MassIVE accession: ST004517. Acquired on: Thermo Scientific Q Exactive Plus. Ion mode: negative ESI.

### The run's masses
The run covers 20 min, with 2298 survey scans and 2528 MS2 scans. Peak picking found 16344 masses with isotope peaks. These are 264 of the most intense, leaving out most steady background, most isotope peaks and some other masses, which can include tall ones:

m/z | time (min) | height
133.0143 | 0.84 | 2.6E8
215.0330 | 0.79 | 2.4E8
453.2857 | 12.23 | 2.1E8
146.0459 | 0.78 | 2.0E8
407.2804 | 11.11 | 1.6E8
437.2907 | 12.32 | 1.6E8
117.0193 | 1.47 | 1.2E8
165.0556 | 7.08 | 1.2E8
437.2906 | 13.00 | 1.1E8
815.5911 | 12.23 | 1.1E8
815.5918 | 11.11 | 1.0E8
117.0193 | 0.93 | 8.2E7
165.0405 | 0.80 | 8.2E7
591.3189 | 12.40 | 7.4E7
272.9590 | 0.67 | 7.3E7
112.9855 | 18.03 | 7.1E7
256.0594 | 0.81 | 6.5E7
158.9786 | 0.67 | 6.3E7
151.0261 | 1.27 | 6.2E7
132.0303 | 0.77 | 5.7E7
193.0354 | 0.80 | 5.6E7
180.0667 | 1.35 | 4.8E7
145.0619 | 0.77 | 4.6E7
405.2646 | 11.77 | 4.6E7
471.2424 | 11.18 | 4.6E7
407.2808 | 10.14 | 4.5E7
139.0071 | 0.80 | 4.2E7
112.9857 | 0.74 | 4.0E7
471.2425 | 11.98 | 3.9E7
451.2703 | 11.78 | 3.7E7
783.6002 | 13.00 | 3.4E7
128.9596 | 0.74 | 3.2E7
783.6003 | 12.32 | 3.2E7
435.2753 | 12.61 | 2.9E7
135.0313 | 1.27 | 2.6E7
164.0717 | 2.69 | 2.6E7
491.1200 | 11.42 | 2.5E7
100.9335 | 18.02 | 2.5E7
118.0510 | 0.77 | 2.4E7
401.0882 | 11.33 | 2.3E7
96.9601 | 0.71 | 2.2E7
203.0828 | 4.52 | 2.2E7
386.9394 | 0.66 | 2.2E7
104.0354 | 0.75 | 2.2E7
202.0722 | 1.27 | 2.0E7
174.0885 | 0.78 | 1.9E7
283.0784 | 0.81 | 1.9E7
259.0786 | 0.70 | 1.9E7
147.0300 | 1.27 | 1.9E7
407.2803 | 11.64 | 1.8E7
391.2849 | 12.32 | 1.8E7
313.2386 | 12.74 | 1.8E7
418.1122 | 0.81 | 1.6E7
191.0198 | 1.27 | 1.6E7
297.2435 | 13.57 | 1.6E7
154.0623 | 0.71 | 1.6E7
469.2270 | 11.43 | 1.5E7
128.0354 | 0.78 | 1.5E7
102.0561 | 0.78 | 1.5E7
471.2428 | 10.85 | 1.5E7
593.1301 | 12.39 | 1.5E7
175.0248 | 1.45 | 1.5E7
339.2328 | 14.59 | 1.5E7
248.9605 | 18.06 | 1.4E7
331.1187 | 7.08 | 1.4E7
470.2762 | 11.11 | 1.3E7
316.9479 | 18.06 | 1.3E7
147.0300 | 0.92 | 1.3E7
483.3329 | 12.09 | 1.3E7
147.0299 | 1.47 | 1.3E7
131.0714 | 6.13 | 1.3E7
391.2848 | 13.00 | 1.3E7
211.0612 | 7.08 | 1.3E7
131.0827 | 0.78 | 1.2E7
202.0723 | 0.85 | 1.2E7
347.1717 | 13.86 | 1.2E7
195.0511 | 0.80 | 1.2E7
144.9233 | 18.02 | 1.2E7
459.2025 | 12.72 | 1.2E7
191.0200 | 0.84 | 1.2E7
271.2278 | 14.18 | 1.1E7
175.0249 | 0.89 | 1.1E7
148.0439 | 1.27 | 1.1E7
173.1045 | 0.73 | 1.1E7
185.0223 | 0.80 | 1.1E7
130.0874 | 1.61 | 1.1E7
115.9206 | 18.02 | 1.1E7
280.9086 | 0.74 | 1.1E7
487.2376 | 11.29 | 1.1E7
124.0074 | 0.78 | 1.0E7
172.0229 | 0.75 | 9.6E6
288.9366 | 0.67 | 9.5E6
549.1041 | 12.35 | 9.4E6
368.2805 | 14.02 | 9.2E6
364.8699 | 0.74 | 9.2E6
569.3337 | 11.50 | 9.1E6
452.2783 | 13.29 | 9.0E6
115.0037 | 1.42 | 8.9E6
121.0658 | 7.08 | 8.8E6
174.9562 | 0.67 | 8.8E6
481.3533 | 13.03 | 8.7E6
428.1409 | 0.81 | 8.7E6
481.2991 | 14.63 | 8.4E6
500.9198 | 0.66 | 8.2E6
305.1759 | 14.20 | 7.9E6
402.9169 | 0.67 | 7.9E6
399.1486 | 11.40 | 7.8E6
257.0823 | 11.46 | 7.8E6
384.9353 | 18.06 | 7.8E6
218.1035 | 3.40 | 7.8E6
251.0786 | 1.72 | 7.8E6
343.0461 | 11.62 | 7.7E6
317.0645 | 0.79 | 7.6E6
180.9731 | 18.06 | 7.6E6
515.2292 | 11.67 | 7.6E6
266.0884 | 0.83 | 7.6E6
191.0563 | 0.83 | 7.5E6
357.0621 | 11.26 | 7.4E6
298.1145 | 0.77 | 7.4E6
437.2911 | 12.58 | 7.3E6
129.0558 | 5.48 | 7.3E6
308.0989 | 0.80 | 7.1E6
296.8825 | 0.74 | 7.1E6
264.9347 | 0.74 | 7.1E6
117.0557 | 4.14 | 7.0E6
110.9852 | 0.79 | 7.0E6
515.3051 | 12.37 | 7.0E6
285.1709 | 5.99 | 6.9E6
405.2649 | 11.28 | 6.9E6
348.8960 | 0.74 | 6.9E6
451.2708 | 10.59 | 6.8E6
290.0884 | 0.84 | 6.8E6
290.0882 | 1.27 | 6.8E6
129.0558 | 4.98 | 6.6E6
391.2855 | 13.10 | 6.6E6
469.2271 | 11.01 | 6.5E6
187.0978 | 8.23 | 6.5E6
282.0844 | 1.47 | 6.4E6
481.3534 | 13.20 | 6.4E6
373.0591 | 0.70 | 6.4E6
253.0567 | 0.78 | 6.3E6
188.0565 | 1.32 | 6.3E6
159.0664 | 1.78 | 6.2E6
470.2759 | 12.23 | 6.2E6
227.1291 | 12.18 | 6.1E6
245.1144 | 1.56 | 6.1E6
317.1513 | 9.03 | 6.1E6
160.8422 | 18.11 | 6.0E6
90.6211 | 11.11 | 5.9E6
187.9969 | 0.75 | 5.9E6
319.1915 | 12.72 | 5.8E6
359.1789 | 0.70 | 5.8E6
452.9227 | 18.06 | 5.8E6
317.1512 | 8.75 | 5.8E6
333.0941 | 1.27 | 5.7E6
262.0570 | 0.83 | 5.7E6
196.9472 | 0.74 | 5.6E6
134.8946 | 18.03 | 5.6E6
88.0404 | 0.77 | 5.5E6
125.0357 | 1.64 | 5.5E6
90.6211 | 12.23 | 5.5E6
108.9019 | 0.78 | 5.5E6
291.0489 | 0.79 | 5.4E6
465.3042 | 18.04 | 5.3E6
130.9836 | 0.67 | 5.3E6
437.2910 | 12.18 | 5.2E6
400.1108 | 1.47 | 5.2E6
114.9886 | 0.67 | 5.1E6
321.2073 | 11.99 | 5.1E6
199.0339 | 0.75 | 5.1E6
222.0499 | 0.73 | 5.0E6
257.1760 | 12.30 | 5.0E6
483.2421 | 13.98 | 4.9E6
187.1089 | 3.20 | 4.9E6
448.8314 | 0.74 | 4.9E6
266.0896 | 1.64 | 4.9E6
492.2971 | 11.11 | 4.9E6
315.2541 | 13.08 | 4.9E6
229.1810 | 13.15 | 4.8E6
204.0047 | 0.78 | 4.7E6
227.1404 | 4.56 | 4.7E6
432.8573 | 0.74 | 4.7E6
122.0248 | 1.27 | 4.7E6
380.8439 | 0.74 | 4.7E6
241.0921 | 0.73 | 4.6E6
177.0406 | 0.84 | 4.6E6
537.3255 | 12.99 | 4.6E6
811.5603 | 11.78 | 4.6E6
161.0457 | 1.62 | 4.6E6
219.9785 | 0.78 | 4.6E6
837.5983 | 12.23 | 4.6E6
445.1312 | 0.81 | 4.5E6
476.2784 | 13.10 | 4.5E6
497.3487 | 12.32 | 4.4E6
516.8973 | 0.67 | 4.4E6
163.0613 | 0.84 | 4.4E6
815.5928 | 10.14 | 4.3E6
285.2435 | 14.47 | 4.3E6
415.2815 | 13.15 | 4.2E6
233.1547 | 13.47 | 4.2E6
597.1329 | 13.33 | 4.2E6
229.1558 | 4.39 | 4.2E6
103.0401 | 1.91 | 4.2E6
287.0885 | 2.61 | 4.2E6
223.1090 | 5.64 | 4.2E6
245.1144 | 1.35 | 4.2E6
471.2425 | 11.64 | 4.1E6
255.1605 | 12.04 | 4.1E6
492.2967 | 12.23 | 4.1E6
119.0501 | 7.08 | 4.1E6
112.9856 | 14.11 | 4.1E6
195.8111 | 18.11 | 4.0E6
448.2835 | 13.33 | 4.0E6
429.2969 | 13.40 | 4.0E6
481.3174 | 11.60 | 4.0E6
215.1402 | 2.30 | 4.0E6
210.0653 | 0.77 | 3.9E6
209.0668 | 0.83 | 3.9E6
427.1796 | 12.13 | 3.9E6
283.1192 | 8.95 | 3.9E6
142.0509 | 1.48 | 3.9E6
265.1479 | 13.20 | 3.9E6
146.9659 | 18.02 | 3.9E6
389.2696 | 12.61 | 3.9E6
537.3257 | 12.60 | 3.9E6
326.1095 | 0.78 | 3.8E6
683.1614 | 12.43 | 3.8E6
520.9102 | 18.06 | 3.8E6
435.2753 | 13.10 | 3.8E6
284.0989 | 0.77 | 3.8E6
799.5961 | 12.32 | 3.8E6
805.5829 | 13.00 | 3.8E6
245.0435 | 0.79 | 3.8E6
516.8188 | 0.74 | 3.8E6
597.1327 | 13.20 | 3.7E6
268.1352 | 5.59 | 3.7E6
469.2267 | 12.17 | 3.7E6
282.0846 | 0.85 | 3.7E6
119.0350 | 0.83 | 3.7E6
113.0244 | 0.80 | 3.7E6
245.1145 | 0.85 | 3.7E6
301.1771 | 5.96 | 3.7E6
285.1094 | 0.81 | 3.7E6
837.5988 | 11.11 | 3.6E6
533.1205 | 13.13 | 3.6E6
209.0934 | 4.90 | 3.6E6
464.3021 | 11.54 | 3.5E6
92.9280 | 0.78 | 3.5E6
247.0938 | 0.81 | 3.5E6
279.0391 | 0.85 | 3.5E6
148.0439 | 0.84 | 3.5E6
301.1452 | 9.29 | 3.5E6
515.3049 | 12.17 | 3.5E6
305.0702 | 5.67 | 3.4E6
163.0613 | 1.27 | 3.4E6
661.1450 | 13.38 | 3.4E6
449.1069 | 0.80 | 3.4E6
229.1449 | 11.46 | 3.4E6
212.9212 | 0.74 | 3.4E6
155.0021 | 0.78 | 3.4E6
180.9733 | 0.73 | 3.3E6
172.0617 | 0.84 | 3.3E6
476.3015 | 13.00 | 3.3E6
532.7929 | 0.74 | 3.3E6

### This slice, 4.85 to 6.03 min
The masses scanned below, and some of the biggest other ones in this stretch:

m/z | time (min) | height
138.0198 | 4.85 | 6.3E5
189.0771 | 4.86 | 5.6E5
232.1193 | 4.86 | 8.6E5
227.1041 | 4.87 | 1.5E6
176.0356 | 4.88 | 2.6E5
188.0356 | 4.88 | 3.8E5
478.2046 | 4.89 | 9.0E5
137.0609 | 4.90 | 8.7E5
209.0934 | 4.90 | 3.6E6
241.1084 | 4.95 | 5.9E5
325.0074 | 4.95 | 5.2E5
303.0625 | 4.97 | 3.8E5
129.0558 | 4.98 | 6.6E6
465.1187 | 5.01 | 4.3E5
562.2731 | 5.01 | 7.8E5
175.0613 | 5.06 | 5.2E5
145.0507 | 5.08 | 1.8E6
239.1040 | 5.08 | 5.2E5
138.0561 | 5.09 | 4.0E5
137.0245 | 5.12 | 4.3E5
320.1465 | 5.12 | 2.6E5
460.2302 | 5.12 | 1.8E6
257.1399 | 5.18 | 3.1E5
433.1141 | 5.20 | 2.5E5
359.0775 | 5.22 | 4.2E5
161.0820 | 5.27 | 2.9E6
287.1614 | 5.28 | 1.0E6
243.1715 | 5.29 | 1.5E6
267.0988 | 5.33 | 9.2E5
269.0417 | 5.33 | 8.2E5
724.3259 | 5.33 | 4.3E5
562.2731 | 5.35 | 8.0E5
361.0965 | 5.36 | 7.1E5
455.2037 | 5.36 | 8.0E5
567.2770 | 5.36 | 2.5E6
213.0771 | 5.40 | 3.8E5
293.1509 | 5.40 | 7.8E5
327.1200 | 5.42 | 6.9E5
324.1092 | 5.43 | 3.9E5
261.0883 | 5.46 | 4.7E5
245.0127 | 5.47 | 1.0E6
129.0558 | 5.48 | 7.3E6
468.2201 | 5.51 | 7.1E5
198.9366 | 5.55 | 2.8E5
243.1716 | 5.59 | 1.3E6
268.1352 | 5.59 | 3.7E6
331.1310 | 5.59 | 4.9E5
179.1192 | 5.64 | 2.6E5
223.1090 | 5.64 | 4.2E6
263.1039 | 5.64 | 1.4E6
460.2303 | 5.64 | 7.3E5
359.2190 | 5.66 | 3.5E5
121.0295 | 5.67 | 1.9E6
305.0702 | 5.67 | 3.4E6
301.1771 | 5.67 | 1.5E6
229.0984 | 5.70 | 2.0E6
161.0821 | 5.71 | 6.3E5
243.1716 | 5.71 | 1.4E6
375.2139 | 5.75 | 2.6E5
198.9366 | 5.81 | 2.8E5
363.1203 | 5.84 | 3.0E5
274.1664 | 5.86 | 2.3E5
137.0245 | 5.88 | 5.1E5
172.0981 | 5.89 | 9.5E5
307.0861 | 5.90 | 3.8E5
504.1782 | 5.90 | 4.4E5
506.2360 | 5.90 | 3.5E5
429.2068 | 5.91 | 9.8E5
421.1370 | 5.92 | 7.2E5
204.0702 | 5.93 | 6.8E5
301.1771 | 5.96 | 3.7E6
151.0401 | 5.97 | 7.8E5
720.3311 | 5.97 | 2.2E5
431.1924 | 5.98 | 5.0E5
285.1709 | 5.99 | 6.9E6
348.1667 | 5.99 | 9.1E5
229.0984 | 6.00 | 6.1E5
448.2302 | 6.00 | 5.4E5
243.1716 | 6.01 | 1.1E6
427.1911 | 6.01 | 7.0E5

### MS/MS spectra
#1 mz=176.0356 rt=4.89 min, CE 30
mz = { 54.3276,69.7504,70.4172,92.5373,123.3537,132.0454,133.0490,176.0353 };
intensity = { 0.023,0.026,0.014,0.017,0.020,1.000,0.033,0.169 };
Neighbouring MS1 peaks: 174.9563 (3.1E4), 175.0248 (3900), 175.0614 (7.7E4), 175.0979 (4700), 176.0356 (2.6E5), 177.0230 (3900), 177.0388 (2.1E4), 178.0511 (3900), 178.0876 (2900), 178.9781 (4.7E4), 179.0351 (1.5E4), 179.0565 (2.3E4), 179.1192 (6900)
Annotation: Likely formula C9H7NO3 ([M-H]-, ion C9H6NO3-). Confidence 0.93.
Annotated peaks:
- 132.0454 C8H6NO- (loss of CO2)
- 176.0353 C9H6NO3- precursor

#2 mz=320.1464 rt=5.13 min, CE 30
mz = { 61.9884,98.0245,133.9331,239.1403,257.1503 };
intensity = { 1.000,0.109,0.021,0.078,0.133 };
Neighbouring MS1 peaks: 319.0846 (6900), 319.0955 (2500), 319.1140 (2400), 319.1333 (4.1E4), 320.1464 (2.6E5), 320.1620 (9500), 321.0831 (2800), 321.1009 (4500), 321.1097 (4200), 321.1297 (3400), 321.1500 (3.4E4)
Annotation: Tentative composition C12H22N3O7-. Confidence 0.73.
Annotated peaks:
- 98.0245 C4H4NO2-

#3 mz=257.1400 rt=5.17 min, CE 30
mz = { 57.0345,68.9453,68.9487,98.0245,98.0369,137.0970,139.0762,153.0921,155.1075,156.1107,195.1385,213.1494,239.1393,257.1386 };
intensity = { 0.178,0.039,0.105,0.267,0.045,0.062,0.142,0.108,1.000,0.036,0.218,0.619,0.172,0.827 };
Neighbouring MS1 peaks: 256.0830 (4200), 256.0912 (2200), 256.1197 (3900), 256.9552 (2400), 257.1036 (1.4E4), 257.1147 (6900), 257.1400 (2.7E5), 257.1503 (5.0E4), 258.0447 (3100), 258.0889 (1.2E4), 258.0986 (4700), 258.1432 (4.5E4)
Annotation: Likely formula C13H22O5 ([M-H]-, ion C13H21O5-). Confidence 0.96.
Annotated peaks:
- 57.0345 C3H5O-
- 137.0970 C9H13O- (loss of C4H8O4)
- 139.0762 C8H11O2- (loss of C5H10O3)
- 153.0921 C9H13O2- (loss of C4H8O3)
- 155.1075 C9H15O2- (loss of C4H6O3)
- 195.1385 C12H19O2- (loss of CH2O3)
- 213.1494 C12H21O3- (loss of CO2)
- 257.1386 C13H21O5- precursor

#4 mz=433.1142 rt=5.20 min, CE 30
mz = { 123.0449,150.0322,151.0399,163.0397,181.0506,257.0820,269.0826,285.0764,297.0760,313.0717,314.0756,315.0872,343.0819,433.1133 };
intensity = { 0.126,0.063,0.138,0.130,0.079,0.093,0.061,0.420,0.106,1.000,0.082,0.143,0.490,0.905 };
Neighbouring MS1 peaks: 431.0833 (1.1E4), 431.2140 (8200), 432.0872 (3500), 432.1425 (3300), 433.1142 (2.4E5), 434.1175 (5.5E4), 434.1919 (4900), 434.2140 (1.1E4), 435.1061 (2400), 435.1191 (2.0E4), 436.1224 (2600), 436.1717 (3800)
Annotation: Likely formula C21H22O10 ([M-H]-, ion C21H21O10-). Confidence 0.99.
Annotated peaks:
- 123.0449 C7H7O2-
- 151.0399 C8H7O3-
- 163.0397 C9H7O3-
- 181.0506 C9H9O4-
- 257.0820 C15H13O4- (loss of C6H8O6)
- 269.0826 C16H13O4- (loss of C5H8O6)
- 285.0764 C16H13O5- (loss of C5H8O5)
- 297.0760 C17H13O5- (loss of C4H8O5)
- 313.0717 C17H13O6- (loss of C4H8O4)
- 315.0872 C17H15O6- (loss of C4H6O4)
- 343.0819 C18H15O7- (loss of C3H6O3)
- 433.1133 C21H21O10- precursor

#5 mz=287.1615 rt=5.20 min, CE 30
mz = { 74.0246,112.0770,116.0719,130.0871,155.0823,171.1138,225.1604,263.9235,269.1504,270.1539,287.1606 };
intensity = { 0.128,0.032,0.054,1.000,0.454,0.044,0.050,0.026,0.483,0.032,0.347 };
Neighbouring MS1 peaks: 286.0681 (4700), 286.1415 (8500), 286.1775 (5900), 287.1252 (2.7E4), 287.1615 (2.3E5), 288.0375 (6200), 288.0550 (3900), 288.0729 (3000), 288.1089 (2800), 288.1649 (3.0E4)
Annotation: Likely formula C13H24N2O5 ([M-H]-, ion C13H23N2O5-). Confidence 0.99.
Annotated peaks:
- 74.0246 C2H4NO2-
- 116.0719 C5H10NO2- (loss of C8H13NO3)
- 130.0871 C6H12NO2- (loss of C7H11NO3)
- 155.0823 C7H11N2O2- (loss of C6H12O3)
- 171.1138 C8H15N2O2- (loss of C5H8O3)
- 225.1604 C12H21N2O2- (loss of CH2O3)
- 269.1504 C13H21N2O4- (loss of H2O)
- 287.1606 C13H23N2O5- precursor

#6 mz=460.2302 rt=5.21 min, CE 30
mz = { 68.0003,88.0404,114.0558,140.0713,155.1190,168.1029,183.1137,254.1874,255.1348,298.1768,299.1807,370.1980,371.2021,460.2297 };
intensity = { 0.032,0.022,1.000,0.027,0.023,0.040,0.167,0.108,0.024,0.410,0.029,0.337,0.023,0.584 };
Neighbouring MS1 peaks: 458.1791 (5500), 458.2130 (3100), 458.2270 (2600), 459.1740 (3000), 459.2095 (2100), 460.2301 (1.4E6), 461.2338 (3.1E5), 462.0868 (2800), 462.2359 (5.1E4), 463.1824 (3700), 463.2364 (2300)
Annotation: Likely formula C20H35N3O9 ([M-H]-, ion C20H34N3O9-). Confidence 0.99. Likely class: Carboxylic acids and derivatives.
Possible structures for C20H35N3O9 [M-H]- (probability):
- CC(C)CC(NCC(=O)C(O)C(O)C(O)CO)C(=O)NC(C)C(=O)N1CCCC1C(=O)O (in silico), p=4%
- CCC(C)C(NCC(=O)C(O)C(O)C(O)CO)C(=O)NC(C)C(=O)N1CCCC1C(=O)O (in silico), p=4%
- CCC(C)C(NC(=O)C(C)NCC(=O)C(O)C(O)C(O)CO)C(=O)N1CCCC1C(=O)O (in silico), p=4%
- CC(C)CC(NC(=O)C(C)NCC(=O)C(O)C(O)C(O)CO)C(=O)N1CCCC1C(=O)O (in silico), p=3%
- none of these, p=85%
Annotated peaks:
- 114.0558 C5H8NO2-
- 168.1029 C9H14NO2-
- 183.1137 C9H15N2O2-
- 254.1874 C13H24N3O2-
- 298.1768 C14H24N3O4- (loss of C6H10O5)
- 370.1980 C17H28N3O6- (loss of C3H6O3)
- 460.2297 C20H34N3O9- precursor

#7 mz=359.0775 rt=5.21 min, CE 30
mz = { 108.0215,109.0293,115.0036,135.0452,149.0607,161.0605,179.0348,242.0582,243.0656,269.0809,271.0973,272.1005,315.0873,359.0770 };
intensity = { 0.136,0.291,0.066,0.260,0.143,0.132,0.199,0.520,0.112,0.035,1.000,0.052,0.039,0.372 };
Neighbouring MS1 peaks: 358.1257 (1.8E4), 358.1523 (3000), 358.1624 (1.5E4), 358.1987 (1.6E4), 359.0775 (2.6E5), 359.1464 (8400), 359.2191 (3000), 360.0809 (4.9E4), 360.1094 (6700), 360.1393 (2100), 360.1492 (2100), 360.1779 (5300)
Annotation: Likely formula C18H16O8 ([M-H]-, ion C18H15O8-). Confidence 1.00. Likely class: Stilbenes.
Possible structures for C18H16O8 [M-H]- (probability):
- O=C(O)C1C(C(=O)O)C(c2ccc(O)c(O)c2)C1c1ccc(O)c(O)c1 (in silico), p=16%
- O=C(O)C1C(c2ccc(O)c(O)c2)C(C(=O)O)C1c1ccc(O)c(O)c1, p=9%
- none of these, p=75%
Annotated peaks:
- 108.0215 C6H4O2-•
- 109.0293 C6H5O2-
- 115.0036 C4H3O4-
- 135.0452 C8H7O2-
- 149.0607 C9H9O2-
- 161.0605 C10H9O2- (loss of C8H6O6)
- 179.0348 C9H7O4- (loss of C9H8O4)
- 242.0582 C14H10O4-•
- 243.0656 C14H11O4- (loss of C4H4O4)
- 271.0973 C16H15O4- (loss of C2O4)
- 359.0770 C18H15O8- precursor

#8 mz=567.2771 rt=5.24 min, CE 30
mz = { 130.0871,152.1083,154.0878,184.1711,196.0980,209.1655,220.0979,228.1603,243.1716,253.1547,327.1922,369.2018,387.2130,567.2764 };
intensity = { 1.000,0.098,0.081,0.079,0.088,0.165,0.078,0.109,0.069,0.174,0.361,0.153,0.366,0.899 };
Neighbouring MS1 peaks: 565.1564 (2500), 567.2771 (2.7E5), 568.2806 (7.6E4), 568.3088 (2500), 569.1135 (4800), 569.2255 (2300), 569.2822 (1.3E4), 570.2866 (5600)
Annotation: Losses from the precursor: C6H12O6 to 387.2130. Candidate ion formulas, none certain: C24H43N2O13- 0.51. Assuming C24H43N2O13-: fragments: 387.2130 C18H31N2O7-, 369.2018 C18H29N2O6-, 327.1922 C16H27N2O5-, 253.1547 C13H21N2O3-, 243.1716 C12H23N2O3-, 228.1603 C12H22NO3-, 220.0979 C12H14NO3-, 209.1655 C12H21N2O-, 196.0980 C10H14NO3-, 184.1711 C11H22NO-, 154.0878 C8H12NO2-, 152.1083 C9H14NO-, 130.0871 C6H12NO2-.

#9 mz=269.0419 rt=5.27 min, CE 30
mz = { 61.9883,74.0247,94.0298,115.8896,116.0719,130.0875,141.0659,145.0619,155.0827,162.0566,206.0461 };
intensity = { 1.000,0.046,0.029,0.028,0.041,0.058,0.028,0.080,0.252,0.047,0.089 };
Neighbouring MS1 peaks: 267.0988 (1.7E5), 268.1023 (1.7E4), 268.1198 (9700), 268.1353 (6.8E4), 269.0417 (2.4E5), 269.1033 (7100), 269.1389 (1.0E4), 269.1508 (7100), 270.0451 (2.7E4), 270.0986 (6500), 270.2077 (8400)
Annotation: Composition C10H9N2O7-; not identified further. Confidence 0.98.
Annotated peaks:
- 74.0247 C2H4NO2- (loss of C8H5NO5)
- 162.0566 C9H8NO2- (loss of CHNO5)

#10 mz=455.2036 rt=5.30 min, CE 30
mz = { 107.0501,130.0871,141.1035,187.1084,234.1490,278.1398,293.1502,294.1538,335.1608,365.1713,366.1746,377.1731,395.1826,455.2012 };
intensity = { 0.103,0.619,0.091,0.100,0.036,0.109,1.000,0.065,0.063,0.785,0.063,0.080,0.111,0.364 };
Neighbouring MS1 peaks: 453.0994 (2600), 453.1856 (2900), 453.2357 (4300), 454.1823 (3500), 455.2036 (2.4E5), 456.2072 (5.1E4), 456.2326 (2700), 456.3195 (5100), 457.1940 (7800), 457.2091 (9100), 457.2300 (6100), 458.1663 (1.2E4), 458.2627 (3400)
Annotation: Composition C21H31N2O9-; not identified further. Confidence 1.00. Likely class: Carboxylic acids and derivatives.
Annotated peaks:
- 107.0501 C7H7O-
- 130.0871 C6H12NO2-
- 141.1035 C7H13N2O-
- 187.1084 C8H15N2O3-
- 278.1398 C15H20NO4- (loss of C6H11NO5)
- 293.1502 C15H21N2O4- (loss of C6H10O5)
- 335.1608 C17H23N2O5- (loss of C4H8O4)
- 365.1713 C18H25N2O6- (loss of C3H6O3)
- 395.1826 C19H27N2O7- (loss of C2H4O2)
- 455.2012 C21H31N2O9- precursor

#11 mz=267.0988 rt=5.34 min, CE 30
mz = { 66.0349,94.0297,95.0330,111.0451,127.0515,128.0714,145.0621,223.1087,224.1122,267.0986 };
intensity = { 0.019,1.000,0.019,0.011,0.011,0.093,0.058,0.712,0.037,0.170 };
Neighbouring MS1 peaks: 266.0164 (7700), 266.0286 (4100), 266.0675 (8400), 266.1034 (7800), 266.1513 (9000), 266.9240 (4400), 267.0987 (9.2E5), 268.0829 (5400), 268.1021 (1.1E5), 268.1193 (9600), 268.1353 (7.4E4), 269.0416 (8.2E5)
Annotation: Likely formula C12H16N2O5 ([M-H]-, ion C12H15N2O5-). Confidence 0.97. Likely class: Carboxylic acids and derivatives.
Possible structures for C12H16N2O5 [M-H]- (probability):
- NC(CCCCn1cc(C(=O)O)ccc1=O)C(=O)O, p=18%
- NC(CCCCn1c(C=O)ccc1C(=O)O)C(=O)O (in silico), p=15%
- none of these, p=67%
Annotated peaks:
- 94.0297 C5H4NO- (loss of C7H11NO4)
- 128.0714 C6H10NO2- (loss of C6H5NO3)
- 145.0621 C5H9N2O3- (loss of C7H6O2)
- 223.1087 C11H15N2O3- (loss of CO2)
- 267.0986 C12H15N2O5- precursor

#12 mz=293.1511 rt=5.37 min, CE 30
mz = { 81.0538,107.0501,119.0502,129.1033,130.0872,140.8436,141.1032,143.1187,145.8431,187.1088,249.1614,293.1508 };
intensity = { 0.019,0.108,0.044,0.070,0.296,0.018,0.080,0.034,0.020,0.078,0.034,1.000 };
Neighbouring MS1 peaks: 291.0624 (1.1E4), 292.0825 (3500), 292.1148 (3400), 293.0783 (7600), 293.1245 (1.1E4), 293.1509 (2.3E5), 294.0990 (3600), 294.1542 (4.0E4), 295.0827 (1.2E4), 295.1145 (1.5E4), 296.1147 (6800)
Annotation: Composition C15H21N2O4-; not identified further. Confidence 1.00. Likely class: Carboxylic acids and derivatives.
Annotated peaks:
- 107.0501 C7H7O- (loss of C8H14N2O3)
- 119.0502 C8H7O- (loss of C7H14N2O3)
- 129.1033 C6H13N2O- (loss of C9H8O3)
- 130.0872 C6H12NO2- (loss of C9H9NO2)
- 141.1032 C7H13N2O- (loss of C8H8O3)
- 143.1187 C7H15N2O- (loss of C8H6O3)
- 187.1088 C8H15N2O3- (loss of C7H6O)
- 249.1614 C14H21N2O2- (loss of CO2)
- 293.1508 C15H21N2O4- precursor

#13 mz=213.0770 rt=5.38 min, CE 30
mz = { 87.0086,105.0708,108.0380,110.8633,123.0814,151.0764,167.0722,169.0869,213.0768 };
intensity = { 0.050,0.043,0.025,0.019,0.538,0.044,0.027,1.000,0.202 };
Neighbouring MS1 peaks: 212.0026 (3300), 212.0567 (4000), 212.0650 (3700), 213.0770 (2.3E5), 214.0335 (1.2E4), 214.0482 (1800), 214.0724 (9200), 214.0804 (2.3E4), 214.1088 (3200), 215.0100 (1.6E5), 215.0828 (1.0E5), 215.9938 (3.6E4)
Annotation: Likely formula C10H14O5 ([M-H]-, ion C10H13O5-). Confidence 0.97.
Annotated peaks:
- 87.0086 C3H3O3- (loss of C7H10O2)
- 105.0708 C8H9- (loss of C2H4O5)
- 123.0814 C8H11O- (loss of C2H2O4)
- 151.0764 C9H11O2- (loss of CH2O3)
- 169.0869 C9H13O3- (loss of CO2)
- 213.0768 C10H13O5- precursor

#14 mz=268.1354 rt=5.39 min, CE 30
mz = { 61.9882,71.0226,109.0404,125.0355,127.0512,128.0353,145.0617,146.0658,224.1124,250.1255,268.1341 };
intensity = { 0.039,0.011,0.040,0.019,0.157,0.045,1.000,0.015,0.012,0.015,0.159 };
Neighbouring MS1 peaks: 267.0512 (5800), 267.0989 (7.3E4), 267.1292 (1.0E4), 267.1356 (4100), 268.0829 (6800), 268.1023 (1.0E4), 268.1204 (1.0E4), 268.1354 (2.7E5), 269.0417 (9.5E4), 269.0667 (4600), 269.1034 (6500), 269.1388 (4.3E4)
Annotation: Not annotated.

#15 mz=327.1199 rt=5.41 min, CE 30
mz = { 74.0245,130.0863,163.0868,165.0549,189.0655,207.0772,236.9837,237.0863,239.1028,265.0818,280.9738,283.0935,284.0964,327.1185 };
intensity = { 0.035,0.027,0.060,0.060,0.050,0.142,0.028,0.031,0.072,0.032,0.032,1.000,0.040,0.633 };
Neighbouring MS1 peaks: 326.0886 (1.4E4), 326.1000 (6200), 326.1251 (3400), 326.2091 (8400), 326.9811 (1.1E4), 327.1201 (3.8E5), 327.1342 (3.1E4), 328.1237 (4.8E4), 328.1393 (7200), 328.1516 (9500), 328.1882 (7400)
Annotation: Likely formula C14H20N2O7 ([M-H]-, ion C14H19N2O7-). Confidence 0.98. Likely class: Carboxylic acids and derivatives.
Possible structures for C14H20N2O7 [M-H]- (probability):
- COC1=C(NC(C(=O)O)C(C)O)CC(CO)=CC1=NCC(=O)O, p=23%
- none of these, p=77%
Annotated peaks:
- 163.0868 C9H11N2O- (loss of C5H8O6)
- 165.0549 C9H9O3- (loss of C5H10N2O4)
- 207.0772 C10H11N2O3- (loss of C4H8O4)
- 239.1028 C11H15N2O4- (loss of C3H4O3)
- 283.0935 C12H15N2O6- (loss of C2H4O)
- 327.1185 C14H19N2O7- precursor

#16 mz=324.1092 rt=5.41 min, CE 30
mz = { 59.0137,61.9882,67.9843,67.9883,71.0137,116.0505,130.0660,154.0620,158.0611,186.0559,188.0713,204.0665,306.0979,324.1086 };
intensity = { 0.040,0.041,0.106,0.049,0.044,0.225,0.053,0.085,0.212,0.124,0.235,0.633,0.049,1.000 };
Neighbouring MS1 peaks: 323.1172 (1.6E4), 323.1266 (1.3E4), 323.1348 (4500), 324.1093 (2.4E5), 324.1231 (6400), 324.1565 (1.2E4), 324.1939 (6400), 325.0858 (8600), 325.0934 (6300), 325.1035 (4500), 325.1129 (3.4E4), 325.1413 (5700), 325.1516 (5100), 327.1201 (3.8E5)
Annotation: Likely formula C15H19NO7 ([M-H]-, ion C15H18NO7-). Confidence 0.94.
Possible structures for C15H19NO7 [M-H]- (probability):
- O=C(O)C(O)(Cc1c[nH]c2ccccc12)C(O)C(O)C(O)CO (in silico), p=12%
- none of these, p=88%
Annotated peaks:
- 59.0137 C2H3O2-
- 71.0137 C3H3O2-
- 116.0505 C8H6N-
- 130.0660 C9H8N- (loss of C6H10O7)
- 158.0611 C10H8NO- (loss of C5H10O6)
- 186.0559 C11H8NO2- (loss of C4H10O5)
- 188.0713 C11H10NO2- (loss of C4H8O5)
- 204.0665 C11H10NO3- (loss of C4H8O4)
- 306.0979 C15H16NO6- (loss of H2O)
- 324.1086 C15H18NO7- precursor

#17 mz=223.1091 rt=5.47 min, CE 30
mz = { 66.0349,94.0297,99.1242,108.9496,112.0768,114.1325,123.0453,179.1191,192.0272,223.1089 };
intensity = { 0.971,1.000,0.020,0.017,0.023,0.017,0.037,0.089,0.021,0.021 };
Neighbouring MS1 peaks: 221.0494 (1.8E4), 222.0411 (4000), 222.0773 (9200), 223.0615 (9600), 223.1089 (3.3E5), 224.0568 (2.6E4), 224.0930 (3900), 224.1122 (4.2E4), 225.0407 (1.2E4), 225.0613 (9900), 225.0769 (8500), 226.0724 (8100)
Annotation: Likely formula C11H16N2O3 ([M-H]-, ion C11H15N2O3-). Confidence 0.98.
Possible structures for C11H16N2O3 [M-H]- (probability):
- 2-amino-6-(2-formylpyrrol-1-yl)hexanoic acid, NC(CCCCn1cccc1C=O)C(=O)O, p=11%
- none of these, p=89%
Annotated peaks:
- 66.0349 C4H4N- (loss of C7H11NO3)
- 94.0297 C5H4NO- (loss of C6H11NO2)
- 179.1191 C10H15N2O- (loss of CO2)
- 223.1089 C11H15N2O3- precursor

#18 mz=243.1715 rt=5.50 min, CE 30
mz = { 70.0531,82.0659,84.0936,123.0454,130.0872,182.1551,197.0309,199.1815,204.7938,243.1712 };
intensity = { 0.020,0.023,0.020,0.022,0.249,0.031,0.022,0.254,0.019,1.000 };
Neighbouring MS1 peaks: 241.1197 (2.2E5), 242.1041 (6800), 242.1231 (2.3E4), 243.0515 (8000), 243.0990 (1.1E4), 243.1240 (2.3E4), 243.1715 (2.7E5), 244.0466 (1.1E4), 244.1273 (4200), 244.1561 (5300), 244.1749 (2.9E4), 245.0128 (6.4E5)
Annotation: Likely formula C12H24N2O3 ([M-H]-, ion C12H23N2O3-). Confidence 0.98. Likely class: Carboxylic acids and derivatives.
Annotated peaks:
- 82.0659 C5H8N- (loss of C7H15NO3)
- 123.0454 C7H7O2-
- 130.0872 C6H12NO2- (loss of C6H11NO)
- 182.1551 C11H20NO- (loss of CH3NO2)
- 199.1815 C11H23N2O- (loss of CO2)
- 243.1712 C12H23N2O3- precursor

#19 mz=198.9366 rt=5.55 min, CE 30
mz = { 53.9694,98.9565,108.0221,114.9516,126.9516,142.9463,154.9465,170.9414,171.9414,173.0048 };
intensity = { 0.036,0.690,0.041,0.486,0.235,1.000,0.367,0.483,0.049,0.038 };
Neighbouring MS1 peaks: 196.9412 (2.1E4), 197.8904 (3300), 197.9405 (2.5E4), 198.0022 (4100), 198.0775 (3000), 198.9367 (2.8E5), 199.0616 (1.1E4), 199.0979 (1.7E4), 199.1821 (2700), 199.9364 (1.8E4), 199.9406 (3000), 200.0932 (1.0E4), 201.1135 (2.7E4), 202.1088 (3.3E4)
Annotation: Reads as inorganic or metal-containing ion. Confidence 0.80.

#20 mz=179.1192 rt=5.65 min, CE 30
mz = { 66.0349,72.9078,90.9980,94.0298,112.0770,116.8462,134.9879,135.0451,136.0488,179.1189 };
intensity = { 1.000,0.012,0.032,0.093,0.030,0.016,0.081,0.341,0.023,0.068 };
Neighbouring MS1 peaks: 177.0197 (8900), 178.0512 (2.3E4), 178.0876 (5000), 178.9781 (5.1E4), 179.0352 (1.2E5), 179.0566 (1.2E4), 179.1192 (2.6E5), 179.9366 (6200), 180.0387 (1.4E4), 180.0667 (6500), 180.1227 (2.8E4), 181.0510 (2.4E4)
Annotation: Likely formula C10H16N2O ([M-H]-, ion C10H15N2O-). Confidence 0.93.
Annotated peaks:
- 66.0349 C4H4N- (loss of C6H11NO)
- 94.0298 C5H4NO- (loss of C5H11N)
- 179.1189 C10H15N2O- precursor

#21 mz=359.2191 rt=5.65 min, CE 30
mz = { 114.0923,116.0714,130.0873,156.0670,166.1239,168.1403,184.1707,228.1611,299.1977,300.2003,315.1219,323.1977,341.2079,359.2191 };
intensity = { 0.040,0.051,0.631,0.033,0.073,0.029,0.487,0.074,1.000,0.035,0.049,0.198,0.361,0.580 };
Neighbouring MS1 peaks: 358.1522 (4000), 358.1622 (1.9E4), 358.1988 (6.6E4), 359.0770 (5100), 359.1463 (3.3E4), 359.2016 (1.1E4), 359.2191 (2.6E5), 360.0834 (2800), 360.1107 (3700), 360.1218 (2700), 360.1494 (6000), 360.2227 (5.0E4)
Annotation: Composition C17H31N2O6-; not identified further. Confidence 0.99. Likely class: Carboxylic acids and derivatives.
Annotated peaks:
- 116.0714 C5H10NO2-
- 130.0873 C6H12NO2-
- 166.1239 C10H16NO- (loss of C7H15NO5)
- 184.1707 C11H22NO- (loss of C6H9NO5)
- 228.1611 C12H22NO3- (loss of C5H9NO3)
- 299.1977 C15H27N2O4- (loss of C2H4O2)
- 323.1977 C17H27N2O4- (loss of 2 H2O)
- 341.2079 C17H29N2O5- (loss of H2O)
- 359.2191 C17H31N2O6- precursor

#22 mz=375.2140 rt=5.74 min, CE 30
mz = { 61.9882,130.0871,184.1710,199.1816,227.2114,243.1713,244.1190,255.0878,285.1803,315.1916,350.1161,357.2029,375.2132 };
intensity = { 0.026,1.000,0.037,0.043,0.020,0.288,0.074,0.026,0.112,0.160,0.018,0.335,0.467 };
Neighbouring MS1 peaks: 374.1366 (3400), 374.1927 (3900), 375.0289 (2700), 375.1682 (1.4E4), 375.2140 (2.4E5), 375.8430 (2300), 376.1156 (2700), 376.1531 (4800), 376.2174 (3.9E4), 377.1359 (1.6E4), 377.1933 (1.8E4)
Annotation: Composition C17H31N2O7-; not identified further. Confidence 1.00. Likely class: Carboxylic acids and derivatives.
Annotated peaks:
- 130.0871 C6H12NO2-
- 199.1816 C11H23N2O- (loss of C6H8O6)
- 243.1713 C12H23N2O3- (loss of C5H8O4)
- 244.1190 C11H18NO5- (loss of C6H13NO2)
- 315.1916 C15H27N2O5- (loss of C2H4O2)
- 357.2029 C17H29N2O6- (loss of H2O)
- 375.2132 C17H31N2O7- precursor

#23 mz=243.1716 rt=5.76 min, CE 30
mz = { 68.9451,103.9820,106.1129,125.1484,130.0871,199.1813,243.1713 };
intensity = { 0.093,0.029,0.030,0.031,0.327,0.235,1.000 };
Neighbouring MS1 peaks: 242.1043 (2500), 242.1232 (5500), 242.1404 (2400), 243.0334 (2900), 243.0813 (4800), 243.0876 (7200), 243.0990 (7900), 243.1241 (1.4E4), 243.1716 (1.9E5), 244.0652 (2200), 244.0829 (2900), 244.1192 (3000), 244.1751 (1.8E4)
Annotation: Likely formula C12H24N2O3 ([M-H]-, ion C12H23N2O3-). Confidence 0.96. Likely class: Carboxylic acids and derivatives.
Annotated peaks:
- 130.0871 C6H12NO2- (loss of C6H11NO)
- 199.1813 C11H23N2O- (loss of CO2)
- 243.1713 C12H23N2O3- precursor

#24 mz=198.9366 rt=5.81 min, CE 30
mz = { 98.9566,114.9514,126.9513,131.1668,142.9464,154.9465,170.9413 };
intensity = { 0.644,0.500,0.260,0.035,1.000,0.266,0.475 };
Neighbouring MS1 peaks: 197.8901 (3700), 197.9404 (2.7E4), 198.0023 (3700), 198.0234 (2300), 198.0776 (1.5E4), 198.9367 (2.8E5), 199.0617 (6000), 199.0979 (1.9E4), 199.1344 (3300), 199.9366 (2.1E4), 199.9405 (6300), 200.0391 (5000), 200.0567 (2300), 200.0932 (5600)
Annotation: Reads as inorganic or metal-containing ion. Confidence 0.80.

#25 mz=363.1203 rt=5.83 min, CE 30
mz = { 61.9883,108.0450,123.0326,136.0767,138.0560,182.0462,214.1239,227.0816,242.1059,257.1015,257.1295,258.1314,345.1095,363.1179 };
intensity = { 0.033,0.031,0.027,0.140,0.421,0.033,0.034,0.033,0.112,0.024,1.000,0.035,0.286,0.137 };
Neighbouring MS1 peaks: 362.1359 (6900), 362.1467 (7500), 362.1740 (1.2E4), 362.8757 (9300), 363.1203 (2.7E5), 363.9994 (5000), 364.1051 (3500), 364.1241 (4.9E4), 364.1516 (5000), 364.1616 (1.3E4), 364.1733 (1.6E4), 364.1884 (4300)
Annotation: Tentative composition C17H19N2O7-. Confidence 0.57.
Annotated peaks:
- 136.0767 C8H10NO-
- 138.0560 C7H8NO2-
- 242.1059 C14H14N2O2-•
- 257.1295 C15H17N2O2- (loss of C2H2O5)
- 345.1095 C17H17N2O6- (loss of H2O)
- 363.1179 C17H19N2O7- precursor

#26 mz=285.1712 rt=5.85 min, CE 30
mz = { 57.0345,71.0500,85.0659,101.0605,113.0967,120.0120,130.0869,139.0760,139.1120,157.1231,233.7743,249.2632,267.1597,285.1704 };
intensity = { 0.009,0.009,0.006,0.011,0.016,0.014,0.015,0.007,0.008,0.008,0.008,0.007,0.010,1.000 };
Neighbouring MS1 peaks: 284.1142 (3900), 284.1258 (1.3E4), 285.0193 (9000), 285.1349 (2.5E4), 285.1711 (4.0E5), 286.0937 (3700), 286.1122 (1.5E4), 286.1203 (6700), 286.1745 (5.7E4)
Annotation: Composition C15H25O5-; not identified further. Confidence 0.92.
Possible structures for C15H26O5 [M-H]- (probability):
- CC(C)CC(=O)C1(O)OC2C(CCC(C)(O)C2O)C1C, p=34%
- 2-(3-ethoxy-2-oxopropyl)-8-oxodecanoic acid, CCOCC(=O)CC(CCCCCC(=O)CC)C(=O)O, p=5%
- none of these, p=61%
Annotated peaks:
- 57.0345 C3H5O-
- 71.0500 C4H7O-
- 85.0659 C5H9O-
- 101.0605 C5H9O2- (loss of C10H16O3)
- 113.0967 C7H13O- (loss of C8H12O4)
- 139.0760 C8H11O2- (loss of C7H14O3)
- 139.1120 C9H15O- (loss of C6H10O4)
- 157.1231 C9H17O2- (loss of C6H8O3)
- 267.1597 C15H23O4- (loss of H2O)
- 285.1704 C15H25O5- precursor

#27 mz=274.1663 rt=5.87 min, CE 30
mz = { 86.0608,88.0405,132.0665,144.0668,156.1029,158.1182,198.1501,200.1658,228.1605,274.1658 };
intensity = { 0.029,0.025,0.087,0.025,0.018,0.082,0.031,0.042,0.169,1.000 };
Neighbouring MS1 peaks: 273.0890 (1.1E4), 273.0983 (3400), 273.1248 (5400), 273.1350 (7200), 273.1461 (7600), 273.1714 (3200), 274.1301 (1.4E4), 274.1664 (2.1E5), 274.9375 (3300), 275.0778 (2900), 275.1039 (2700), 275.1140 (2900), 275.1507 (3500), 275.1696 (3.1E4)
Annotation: Composition C13H24NO5-; not identified further. Confidence 0.99.
Annotated peaks:
- 86.0608 C4H8NO- (loss of C9H16O4)
- 88.0405 C3H6NO2- (loss of C10H18O3)
- 132.0665 C5H10NO3- (loss of C8H14O2)
- 144.0668 C6H10NO3- (loss of C7H14O2)
- 156.1029 C8H14NO2- (loss of C5H10O3)
- 158.1182 C8H16NO2- (loss of C5H8O3)
- 198.1501 C11H20NO2- (loss of C2H4O3)
- 200.1658 C11H22NO2- (loss of C2H2O3)
- 228.1605 C12H22NO3- (loss of CH2O2)
- 274.1658 C13H24NO5- precursor

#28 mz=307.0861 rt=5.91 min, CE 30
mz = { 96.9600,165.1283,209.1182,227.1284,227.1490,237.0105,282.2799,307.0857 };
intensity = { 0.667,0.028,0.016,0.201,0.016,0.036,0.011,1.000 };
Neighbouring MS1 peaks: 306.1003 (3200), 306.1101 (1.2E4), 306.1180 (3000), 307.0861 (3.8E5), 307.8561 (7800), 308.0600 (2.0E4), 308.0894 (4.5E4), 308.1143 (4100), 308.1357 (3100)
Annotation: Likely formula C12H20O7S ([M-H]-, ion C12H19O7S-). Confidence 0.98.
Annotated peaks:
- 96.9600 HO4S-
- 165.1283 C11H17O- (loss of CH2O6S)
- 227.1284 C12H19O4- (loss of SO3)
- 307.0857 C12H19O7S- precursor

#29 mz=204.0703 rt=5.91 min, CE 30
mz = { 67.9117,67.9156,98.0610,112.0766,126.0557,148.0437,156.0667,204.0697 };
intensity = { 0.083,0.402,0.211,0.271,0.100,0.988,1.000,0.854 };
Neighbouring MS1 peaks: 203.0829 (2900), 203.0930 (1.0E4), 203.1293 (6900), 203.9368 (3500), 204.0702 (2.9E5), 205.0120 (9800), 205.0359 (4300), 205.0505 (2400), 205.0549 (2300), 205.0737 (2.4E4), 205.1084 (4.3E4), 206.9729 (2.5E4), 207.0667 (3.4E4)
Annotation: Composition C8H14NO3S-; not identified further. Confidence 1.00.
Annotated peaks:
- 98.0610 C5H8NO- (loss of C3H6O2S)
- 112.0766 C6H10NO- (loss of C2H4O2S)
- 126.0557 C6H8NO2- (loss of C2H6OS)
- 148.0437 C5H10NO2S- (loss of C3H4O)
- 156.0667 C7H10NO3- (loss of CH4S)
- 204.0697 C8H14NO3S- precursor

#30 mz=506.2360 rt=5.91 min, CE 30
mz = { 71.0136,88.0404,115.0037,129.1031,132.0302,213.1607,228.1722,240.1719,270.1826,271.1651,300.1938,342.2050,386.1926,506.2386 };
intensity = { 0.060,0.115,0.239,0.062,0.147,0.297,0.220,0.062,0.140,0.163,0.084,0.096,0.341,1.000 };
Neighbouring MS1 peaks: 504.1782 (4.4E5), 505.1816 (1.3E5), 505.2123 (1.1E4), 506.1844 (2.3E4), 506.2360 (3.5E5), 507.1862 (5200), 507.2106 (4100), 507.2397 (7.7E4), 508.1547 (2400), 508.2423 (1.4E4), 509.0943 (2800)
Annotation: Candidate ion formulas, none certain: C21H36N3O11- 0.71. Assuming C21H36N3O11-: peaks explained: 386.1926 C17H28N3O7-, 270.1826 C13H24N3O3-, 240.1719 C12H22N3O2-, 228.1722 C11H22N3O2-, 213.1607 C11H21N2O2-, 132.0302 C4H6NO4-, 129.1031 C6H13N2O-, 115.0037 C4H3O4-, 88.0404 C3H6NO2-, 71.0136 C3H3O2-.

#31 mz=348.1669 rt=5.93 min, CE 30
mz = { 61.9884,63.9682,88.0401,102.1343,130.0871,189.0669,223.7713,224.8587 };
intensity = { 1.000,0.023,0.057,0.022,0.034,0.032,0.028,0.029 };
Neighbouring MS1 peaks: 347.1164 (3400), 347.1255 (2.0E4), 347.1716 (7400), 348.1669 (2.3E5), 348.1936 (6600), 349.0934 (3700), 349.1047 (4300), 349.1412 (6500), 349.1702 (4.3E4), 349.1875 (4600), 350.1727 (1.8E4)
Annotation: Composition C15H26NO8-; not identified further. Confidence 0.97.
Annotated peaks:
- 88.0401 C3H6NO2-

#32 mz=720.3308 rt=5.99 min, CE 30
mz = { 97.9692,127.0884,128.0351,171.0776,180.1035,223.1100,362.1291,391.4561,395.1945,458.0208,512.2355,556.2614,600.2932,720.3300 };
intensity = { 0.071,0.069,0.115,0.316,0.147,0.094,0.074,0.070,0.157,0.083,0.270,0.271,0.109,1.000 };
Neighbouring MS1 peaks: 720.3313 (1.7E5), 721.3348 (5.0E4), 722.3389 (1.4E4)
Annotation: Unknown.

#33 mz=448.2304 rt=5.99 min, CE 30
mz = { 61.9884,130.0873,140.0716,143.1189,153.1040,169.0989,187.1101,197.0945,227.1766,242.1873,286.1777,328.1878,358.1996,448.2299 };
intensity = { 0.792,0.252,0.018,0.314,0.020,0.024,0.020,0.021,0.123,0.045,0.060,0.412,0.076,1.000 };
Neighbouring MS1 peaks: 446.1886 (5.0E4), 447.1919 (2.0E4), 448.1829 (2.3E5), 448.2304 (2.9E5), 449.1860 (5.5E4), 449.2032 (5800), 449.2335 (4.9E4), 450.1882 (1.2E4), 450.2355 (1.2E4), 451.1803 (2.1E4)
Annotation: Composition C19H34N3O9-; not identified further. Confidence 0.96. Likely class: Carboxylic acids and derivatives.
Annotated peaks:
- 130.0873 C6H12NO2-
- 143.1189 C7H15N2O-
- 227.1766 C12H23N2O2-
- 242.1873 C12H24N3O2-
- 286.1777 C13H24N3O4- (loss of C6H10O5)
- 328.1878 C15H26N3O5- (loss of C4H8O4)
- 448.2299 C19H34N3O9- precursor

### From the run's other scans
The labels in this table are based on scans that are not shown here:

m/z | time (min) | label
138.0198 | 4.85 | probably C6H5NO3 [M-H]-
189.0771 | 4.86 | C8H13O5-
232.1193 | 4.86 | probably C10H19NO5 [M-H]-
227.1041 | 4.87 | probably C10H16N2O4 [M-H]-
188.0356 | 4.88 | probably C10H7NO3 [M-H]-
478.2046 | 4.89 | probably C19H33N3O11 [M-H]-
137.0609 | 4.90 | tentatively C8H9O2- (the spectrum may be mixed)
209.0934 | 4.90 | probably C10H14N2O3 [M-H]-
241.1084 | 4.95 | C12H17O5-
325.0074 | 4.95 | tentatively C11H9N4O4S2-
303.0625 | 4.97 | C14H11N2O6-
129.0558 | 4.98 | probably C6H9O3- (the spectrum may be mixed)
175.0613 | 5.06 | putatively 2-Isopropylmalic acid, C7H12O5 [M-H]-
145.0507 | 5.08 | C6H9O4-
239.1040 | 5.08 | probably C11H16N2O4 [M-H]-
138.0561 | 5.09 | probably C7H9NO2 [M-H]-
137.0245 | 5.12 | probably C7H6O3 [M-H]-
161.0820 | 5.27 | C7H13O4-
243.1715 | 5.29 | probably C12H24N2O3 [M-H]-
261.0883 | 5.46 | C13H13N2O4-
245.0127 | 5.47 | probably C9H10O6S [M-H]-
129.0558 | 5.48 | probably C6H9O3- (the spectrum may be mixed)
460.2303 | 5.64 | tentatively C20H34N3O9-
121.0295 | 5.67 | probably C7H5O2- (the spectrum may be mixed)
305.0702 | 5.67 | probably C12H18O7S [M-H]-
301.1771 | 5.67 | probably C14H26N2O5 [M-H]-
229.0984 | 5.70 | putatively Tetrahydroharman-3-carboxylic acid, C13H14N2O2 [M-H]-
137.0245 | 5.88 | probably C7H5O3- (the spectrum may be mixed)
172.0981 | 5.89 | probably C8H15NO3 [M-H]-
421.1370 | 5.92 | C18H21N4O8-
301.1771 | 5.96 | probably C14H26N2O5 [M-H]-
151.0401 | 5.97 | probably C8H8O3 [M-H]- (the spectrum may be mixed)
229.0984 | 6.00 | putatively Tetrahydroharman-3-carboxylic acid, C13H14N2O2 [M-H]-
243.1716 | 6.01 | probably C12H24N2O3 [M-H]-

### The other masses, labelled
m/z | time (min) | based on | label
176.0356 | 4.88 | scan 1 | probably C9H7NO3 [M-H]-
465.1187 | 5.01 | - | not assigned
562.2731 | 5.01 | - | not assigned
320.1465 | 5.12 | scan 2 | tentatively C12H22N3O7-
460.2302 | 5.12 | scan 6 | probably C20H35N3O9 [M-H]-
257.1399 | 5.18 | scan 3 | probably C13H22O5 [M-H]-
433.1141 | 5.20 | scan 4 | probably C21H22O10 [M-H]-
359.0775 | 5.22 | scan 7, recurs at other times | probably C18H16O8 [M-H]- (perhaps background, or a peak's tail)
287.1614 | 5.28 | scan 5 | probably C13H24N2O5 [M-H]-
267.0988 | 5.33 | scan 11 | probably C12H16N2O5 [M-H]-
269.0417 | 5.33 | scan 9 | C10H9N2O7-
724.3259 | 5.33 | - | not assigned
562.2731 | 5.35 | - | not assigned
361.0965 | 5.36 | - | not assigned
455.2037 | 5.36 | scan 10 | C21H31N2O9-
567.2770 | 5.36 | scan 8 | not assigned
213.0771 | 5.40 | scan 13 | probably C10H14O5 [M-H]-
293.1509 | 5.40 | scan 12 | C15H21N2O4-
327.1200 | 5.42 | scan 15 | probably C14H20N2O7 [M-H]-
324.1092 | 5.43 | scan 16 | probably C15H19NO7 [M-H]-
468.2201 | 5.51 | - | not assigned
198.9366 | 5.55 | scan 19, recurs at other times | probably an inorganic or metal-containing ion (perhaps background, or a peak's tail)
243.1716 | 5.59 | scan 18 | probably C12H24N2O3 [M-H]-
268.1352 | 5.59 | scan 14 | not assigned
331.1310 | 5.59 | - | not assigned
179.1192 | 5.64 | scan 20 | probably C10H16N2O [M-H]-
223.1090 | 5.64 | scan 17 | probably C11H16N2O3 [M-H]-
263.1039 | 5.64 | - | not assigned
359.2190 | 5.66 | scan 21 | C17H31N2O6-
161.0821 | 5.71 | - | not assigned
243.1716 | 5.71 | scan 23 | probably C12H24N2O3 [M-H]-
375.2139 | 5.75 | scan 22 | C17H31N2O7-
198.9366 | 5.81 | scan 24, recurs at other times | probably an inorganic or metal-containing ion (perhaps background, or a peak's tail)
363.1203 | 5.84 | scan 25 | tentatively C17H19N2O7-
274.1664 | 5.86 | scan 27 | C13H24NO5-
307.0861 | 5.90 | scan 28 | probably C12H20O7S [M-H]-
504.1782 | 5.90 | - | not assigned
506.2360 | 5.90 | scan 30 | not assigned
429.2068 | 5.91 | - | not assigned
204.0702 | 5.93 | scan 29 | C8H14NO3S-
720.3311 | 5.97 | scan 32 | not assigned
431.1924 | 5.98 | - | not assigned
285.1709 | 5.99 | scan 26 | C15H25O5-
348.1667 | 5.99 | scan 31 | C15H26NO8-
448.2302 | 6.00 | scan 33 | C19H34N3O9-
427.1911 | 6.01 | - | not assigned